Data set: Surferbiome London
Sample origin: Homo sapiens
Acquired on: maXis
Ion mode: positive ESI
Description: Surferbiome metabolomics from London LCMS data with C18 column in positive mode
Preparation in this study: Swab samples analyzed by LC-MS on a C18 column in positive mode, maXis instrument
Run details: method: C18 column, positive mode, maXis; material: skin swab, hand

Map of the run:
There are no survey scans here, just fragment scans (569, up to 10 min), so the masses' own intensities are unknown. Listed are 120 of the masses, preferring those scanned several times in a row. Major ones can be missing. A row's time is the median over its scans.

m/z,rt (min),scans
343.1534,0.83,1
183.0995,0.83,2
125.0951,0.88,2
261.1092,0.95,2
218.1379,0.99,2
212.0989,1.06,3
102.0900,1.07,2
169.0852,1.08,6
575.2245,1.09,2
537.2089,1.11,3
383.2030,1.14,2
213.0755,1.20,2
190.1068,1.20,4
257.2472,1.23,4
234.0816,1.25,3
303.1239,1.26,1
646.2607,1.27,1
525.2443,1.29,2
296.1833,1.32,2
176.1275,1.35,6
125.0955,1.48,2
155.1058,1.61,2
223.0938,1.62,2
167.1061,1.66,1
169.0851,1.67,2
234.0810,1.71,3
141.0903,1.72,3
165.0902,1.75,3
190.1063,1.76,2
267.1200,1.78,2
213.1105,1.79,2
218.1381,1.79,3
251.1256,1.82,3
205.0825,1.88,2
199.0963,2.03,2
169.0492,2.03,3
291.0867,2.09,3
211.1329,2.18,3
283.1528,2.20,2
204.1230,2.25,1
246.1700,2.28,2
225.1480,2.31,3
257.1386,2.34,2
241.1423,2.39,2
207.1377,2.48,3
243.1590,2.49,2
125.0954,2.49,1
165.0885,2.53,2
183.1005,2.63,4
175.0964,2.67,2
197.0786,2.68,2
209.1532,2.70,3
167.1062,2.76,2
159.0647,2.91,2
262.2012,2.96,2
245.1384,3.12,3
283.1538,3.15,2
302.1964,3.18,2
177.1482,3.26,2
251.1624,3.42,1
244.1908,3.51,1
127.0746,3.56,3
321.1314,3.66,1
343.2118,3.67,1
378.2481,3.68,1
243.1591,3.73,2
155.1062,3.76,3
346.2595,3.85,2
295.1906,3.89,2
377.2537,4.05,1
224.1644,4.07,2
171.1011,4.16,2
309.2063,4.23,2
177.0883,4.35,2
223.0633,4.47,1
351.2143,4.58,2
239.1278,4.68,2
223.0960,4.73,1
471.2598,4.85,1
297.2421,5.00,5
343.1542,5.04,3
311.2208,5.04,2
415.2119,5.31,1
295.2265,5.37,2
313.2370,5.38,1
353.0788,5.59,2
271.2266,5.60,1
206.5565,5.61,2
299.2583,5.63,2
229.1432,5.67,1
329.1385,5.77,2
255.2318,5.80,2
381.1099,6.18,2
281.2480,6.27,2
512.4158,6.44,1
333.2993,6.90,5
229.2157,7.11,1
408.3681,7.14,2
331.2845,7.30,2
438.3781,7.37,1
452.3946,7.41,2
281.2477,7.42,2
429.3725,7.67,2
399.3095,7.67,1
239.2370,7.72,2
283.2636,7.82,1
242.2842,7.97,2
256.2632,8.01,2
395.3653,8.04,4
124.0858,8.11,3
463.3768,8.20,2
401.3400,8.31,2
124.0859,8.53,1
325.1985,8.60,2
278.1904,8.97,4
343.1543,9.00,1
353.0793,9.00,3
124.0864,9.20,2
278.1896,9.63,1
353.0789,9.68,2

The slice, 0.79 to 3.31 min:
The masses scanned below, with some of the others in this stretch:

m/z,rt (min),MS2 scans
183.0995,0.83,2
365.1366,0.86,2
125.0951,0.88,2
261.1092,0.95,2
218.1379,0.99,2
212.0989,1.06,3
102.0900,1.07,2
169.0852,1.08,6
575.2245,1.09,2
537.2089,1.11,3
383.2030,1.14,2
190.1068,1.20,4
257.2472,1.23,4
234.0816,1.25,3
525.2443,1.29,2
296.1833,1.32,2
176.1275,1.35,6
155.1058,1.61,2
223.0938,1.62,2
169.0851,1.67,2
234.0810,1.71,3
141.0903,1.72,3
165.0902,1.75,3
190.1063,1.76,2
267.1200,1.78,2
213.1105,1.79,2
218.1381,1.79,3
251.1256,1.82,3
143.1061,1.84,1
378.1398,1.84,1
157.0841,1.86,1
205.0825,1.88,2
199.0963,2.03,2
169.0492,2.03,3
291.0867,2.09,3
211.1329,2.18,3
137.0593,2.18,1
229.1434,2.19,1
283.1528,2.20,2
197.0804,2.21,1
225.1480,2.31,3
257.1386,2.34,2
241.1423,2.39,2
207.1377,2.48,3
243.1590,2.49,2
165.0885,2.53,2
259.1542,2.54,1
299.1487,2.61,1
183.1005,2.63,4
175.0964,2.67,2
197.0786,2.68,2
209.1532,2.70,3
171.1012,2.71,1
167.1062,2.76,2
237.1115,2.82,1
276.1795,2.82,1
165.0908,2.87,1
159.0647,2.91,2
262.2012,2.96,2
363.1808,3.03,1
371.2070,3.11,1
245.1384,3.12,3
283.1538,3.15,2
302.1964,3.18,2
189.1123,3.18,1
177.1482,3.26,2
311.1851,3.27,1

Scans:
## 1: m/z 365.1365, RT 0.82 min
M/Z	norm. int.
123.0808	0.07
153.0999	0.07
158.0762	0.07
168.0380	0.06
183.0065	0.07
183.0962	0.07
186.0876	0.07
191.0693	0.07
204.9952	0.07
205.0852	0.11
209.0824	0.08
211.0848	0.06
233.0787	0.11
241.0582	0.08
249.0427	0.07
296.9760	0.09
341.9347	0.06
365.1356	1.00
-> Composition C20H22NaO5+; not identified further. This ion alone may not settle the call.

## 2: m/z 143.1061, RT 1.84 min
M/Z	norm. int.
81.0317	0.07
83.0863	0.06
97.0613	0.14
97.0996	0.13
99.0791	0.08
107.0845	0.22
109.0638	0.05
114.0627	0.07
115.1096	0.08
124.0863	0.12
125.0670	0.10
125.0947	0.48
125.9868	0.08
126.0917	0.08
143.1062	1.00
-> Ion C8H15O2+, likely [M+H]+ of C8H14O2; structure open.

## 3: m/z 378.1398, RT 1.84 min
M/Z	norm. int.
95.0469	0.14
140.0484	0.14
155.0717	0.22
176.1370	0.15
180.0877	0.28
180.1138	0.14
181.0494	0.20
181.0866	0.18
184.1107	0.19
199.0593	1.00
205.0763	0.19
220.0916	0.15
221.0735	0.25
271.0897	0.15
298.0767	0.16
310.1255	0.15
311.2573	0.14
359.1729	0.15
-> Tentative composition C15H24NO10+.

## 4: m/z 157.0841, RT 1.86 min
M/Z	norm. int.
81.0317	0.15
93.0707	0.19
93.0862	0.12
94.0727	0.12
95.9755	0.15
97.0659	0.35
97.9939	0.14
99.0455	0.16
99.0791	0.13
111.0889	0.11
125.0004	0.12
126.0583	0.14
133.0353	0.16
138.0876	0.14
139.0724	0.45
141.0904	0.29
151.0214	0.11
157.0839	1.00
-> Precursor loses H2O to 139.0724.

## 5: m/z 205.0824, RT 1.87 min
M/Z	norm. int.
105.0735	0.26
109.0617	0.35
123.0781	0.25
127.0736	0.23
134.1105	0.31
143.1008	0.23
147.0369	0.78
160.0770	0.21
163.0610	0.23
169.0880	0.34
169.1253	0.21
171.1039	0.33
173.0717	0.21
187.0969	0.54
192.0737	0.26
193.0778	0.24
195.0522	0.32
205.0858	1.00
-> Unassigned.

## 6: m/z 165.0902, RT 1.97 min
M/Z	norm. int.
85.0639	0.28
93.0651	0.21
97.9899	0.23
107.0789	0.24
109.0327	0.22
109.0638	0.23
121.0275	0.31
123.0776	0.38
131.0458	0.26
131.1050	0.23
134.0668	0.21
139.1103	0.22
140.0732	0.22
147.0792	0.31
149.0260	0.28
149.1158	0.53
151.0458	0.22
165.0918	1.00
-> Precursor loses H2O to 147.0792.

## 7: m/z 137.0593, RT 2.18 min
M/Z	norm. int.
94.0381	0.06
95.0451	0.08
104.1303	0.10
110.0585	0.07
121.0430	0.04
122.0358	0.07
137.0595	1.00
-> Tentative composition C8H9O2+. Possibly formed in the source.

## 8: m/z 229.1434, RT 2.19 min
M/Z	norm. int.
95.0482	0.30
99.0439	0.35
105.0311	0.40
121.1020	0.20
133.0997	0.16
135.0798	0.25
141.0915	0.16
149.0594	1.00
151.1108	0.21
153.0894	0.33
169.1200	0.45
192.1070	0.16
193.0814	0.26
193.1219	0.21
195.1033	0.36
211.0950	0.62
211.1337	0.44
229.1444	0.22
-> Tentative composition C12H21O4+.

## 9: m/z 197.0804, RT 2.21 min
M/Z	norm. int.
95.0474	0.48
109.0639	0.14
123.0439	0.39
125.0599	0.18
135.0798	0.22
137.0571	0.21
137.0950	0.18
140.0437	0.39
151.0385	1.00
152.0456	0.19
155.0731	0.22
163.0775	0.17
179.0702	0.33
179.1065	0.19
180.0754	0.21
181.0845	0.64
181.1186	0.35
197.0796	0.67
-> Composition C10H13O4+; not identified further.

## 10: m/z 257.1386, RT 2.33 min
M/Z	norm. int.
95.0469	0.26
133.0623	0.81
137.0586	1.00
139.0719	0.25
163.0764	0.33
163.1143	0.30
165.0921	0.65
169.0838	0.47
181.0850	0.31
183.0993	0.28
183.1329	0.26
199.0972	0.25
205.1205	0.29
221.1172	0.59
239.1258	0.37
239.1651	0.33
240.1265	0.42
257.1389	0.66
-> Tentative composition C13H21O5+.

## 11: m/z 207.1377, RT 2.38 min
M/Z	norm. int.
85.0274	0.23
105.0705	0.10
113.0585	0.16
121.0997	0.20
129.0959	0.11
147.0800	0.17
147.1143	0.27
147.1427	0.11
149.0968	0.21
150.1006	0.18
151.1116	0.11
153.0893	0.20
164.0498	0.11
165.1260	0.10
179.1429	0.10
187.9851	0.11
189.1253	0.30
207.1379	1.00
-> Composition C13H19O2+; not identified further.

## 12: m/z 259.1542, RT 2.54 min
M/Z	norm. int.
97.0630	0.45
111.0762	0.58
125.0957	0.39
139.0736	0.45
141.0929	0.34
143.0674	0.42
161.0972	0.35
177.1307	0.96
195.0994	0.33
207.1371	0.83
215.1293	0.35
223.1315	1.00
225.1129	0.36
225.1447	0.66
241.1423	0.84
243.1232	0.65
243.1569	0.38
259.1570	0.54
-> Precursor loses H2O to 241.1423, 2 H2O to 223.1315.

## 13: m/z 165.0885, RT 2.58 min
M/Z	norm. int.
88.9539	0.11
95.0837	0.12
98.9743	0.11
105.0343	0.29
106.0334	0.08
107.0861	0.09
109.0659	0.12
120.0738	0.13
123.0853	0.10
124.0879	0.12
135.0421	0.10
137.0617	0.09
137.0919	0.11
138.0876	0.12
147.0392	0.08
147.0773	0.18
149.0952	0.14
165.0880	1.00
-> Precursor loses H2O to 147.0773, CO to 137.0919.

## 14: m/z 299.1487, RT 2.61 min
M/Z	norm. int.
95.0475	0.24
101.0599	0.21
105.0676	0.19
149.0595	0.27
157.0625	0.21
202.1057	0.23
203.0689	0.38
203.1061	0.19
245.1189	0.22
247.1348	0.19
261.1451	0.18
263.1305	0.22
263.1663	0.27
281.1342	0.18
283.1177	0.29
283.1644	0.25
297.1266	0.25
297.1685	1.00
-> Tentative composition C15H23O6+. A better scan would help confirm this. Some main peaks are unassigned, so the spectrum may be mixed.

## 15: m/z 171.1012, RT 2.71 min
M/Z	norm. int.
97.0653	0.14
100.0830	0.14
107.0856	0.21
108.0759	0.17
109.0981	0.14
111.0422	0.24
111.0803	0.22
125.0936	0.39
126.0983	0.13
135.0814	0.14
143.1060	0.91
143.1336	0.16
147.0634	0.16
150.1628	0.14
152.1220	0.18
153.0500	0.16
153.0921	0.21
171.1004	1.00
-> Tentative composition C9H15O3+.

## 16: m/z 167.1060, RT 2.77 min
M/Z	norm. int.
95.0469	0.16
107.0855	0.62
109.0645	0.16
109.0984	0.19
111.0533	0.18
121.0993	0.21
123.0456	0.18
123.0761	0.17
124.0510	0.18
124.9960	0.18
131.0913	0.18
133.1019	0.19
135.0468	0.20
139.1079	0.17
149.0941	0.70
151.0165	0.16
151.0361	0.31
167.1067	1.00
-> Composition C10H15O2+; not identified further. A better scan would help confirm this.

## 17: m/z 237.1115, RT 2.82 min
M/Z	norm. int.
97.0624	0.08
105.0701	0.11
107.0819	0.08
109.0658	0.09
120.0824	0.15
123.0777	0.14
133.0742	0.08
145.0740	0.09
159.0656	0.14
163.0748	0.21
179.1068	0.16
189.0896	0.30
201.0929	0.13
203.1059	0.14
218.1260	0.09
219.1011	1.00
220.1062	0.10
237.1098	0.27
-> Tentative formulas, best first: C13H17O4+ 0.94. If right, neutral C13H16O4, [M+H]+. Under C13H17O4+: fragment formulas: 219.1011 C13H15O3+, 189.0896 C12H13O2+, 179.1068 C11H15O2+, 163.0748 C10H11O2+, 105.0701 C8H9+.

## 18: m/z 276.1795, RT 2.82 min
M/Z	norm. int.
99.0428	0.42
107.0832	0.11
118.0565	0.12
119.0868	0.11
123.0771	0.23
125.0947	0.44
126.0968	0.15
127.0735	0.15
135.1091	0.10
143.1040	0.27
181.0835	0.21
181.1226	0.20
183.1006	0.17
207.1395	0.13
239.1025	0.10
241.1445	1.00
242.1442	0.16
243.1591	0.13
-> Unknown.

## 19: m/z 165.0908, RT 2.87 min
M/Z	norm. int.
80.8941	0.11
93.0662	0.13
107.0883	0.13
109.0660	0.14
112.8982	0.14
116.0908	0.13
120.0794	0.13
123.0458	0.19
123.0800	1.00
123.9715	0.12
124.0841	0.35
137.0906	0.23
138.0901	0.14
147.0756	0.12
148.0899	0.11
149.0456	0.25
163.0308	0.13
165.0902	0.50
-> Precursor loses C2H2O to 123.0800.

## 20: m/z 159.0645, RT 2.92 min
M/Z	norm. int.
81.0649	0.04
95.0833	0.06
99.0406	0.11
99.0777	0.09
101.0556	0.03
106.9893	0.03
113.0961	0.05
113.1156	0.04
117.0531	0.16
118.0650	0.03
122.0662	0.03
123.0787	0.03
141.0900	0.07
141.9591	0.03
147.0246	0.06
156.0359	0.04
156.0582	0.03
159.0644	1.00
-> Precursor loses C2H2O to 117.0531.

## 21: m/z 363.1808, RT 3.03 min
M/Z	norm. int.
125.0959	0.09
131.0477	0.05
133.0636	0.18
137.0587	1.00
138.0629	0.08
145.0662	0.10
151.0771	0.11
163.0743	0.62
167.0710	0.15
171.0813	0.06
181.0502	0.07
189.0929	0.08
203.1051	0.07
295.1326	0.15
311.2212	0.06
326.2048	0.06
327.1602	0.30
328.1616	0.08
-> Ion C20H27O6+, likely [M+H]+ of C20H26O6; structure open. A better scan would help confirm this. (p = 0.87).
Fragment ions: 125.0959 = C8H13O+; 131.0477 = C9H7O+; 133.0636 = C9H9O+; 137.0587 = C8H9O2+; 163.0743 = C10H11O2+; 203.1051 = C13H15O2+; 295.1326 = C19H19O3+
Ranked candidates for C20H26O6 [M+H]+: 29% Secoisolariciresinol, COc1cc(CC(CO)C(CO)Cc2ccc(O)c(OC)c2)ccc1O; 8% Tetrahydrodehydrodiconiferyl alcohol, COc1cc(CC(CO)c2cc(CCCO)cc(OC)c2O)ccc1O; 4% COc1cc(CC(CO)C(CO)Cc2ccc(O)c(CO)c2)ccc1O; 59% none of these

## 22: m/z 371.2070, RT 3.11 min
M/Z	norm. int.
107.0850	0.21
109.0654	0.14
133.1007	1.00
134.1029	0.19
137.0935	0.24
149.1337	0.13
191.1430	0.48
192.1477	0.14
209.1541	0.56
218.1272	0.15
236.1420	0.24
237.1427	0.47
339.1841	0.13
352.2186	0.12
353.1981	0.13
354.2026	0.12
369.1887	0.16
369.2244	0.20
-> Composition C19H31O7+; not identified further.

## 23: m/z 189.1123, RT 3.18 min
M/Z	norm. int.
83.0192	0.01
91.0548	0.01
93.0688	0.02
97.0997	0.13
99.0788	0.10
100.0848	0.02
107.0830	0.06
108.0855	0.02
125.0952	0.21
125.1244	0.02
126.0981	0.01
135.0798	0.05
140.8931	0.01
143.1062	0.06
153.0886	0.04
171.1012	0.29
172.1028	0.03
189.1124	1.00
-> Tentatively Azelaic acid, O=C(O)CCCCCCCC(=O)O (C9H16O4, [M+H]+). (p = 0.64). Class: Fatty Acyls. A better scan would help confirm this.
Fragment ions: 91.0548 = C7H7+; 93.0688 = C7H9+; 125.0952 = C8H13O+ loss of CH2O2 + H2O; 135.0798 = C9H11O+ loss of 3 H2O; 143.1062 = C8H15O2+ loss of CH2O2; 171.1012 = C9H15O3+ loss of H2O; 189.1124 = C9H17O4+ precursor
Ranked candidates for C9H16O4 [M+H]+: 64% Azelaic acid, O=C(O)CCCCCCCC(=O)O; 36% none of these

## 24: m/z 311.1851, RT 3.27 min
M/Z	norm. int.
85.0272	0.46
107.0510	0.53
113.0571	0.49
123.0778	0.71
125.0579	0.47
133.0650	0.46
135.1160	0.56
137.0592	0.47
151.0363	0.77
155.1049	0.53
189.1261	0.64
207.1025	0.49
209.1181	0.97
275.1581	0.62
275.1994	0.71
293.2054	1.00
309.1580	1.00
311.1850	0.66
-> Tentative composition C17H27O5+. Some main peaks are unassigned, so the spectrum may be mixed.

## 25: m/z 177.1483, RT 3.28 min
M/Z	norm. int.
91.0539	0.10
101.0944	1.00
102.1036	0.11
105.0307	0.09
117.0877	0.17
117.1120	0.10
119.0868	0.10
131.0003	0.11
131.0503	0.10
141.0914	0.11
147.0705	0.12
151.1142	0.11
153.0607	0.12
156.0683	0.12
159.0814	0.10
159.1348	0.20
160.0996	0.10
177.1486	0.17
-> Tentative composition C9H21O3+. The call may need more than this one scan. Some main peaks are unassigned, so the spectrum may be mixed.

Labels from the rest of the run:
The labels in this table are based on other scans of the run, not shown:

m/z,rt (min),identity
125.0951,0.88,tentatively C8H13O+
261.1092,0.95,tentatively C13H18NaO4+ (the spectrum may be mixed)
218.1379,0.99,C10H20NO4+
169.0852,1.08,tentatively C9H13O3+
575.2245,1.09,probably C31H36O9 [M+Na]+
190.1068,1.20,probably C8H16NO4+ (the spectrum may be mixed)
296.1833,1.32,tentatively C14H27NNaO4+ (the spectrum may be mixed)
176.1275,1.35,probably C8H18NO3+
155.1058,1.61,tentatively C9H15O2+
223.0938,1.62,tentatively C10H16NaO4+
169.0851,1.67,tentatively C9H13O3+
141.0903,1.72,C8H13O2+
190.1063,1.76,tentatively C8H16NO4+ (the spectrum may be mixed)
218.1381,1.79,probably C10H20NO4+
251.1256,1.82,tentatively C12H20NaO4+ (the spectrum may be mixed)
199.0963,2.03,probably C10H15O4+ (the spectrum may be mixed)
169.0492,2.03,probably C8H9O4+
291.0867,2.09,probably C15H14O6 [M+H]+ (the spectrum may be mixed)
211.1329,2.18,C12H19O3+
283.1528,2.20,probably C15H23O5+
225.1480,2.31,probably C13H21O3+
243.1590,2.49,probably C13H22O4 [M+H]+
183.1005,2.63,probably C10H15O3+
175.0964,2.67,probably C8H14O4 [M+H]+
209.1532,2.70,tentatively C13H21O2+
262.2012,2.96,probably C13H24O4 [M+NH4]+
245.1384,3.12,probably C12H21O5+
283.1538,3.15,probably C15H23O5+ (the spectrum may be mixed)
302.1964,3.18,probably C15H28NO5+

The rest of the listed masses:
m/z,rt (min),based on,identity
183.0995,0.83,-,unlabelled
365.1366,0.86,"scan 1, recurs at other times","probably C20H22NaO5+ (perhaps background, or a peak's tail)"
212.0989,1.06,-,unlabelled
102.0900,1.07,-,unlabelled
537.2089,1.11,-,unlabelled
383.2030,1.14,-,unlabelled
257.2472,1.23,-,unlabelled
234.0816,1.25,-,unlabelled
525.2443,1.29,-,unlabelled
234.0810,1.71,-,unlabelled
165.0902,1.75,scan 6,unlabelled
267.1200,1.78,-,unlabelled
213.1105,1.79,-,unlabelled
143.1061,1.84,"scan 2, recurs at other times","probably C8H14O2 [M+H]+ (perhaps background, or a peak's tail)"
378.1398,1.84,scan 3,tentatively C15H24NO10+
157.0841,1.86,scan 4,unlabelled
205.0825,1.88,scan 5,unlabelled
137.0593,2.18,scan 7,tentatively C8H9O2+
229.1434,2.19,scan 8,tentatively C12H21O4+
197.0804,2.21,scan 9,probably C10H13O4+
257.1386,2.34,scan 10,tentatively C13H21O5+
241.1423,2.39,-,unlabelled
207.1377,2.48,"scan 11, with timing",probably [M+H-2H2O]+ of the molecule that gives 243.1590 (C13H22O4)
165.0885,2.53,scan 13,unlabelled
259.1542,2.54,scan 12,unlabelled
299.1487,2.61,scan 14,tentatively C15H23O6+ (the spectrum may be mixed)
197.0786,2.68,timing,probably [M+Na]+ of the molecule that gives 175.0964 (C8H14O4)
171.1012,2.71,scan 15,tentatively C9H15O3+
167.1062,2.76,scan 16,probably C10H15O2+
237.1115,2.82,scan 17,unlabelled
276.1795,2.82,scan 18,unlabelled
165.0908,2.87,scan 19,unlabelled
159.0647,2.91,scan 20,unlabelled
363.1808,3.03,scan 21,probably C20H26O6 [M+H]+
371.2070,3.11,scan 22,probably C19H31O7+
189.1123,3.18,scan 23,"tentatively Azelaic acid, C9H16O4 [M+H]+"
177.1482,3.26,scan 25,tentatively C9H21O3+ (the spectrum may be mixed)
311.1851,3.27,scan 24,tentatively C17H27O5+ (the spectrum may be mixed)

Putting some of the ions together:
- At 2.49 min, 2 masses probably come from one molecule, C13H22O4: 243.1590 [M+H]+ and 207.1377 [M+H-2H2O]+.
- At 2.67 min, 2 masses probably come from one molecule, C8H14O4: 175.0964 [M+H]+ and 197.0786 [M+Na]+.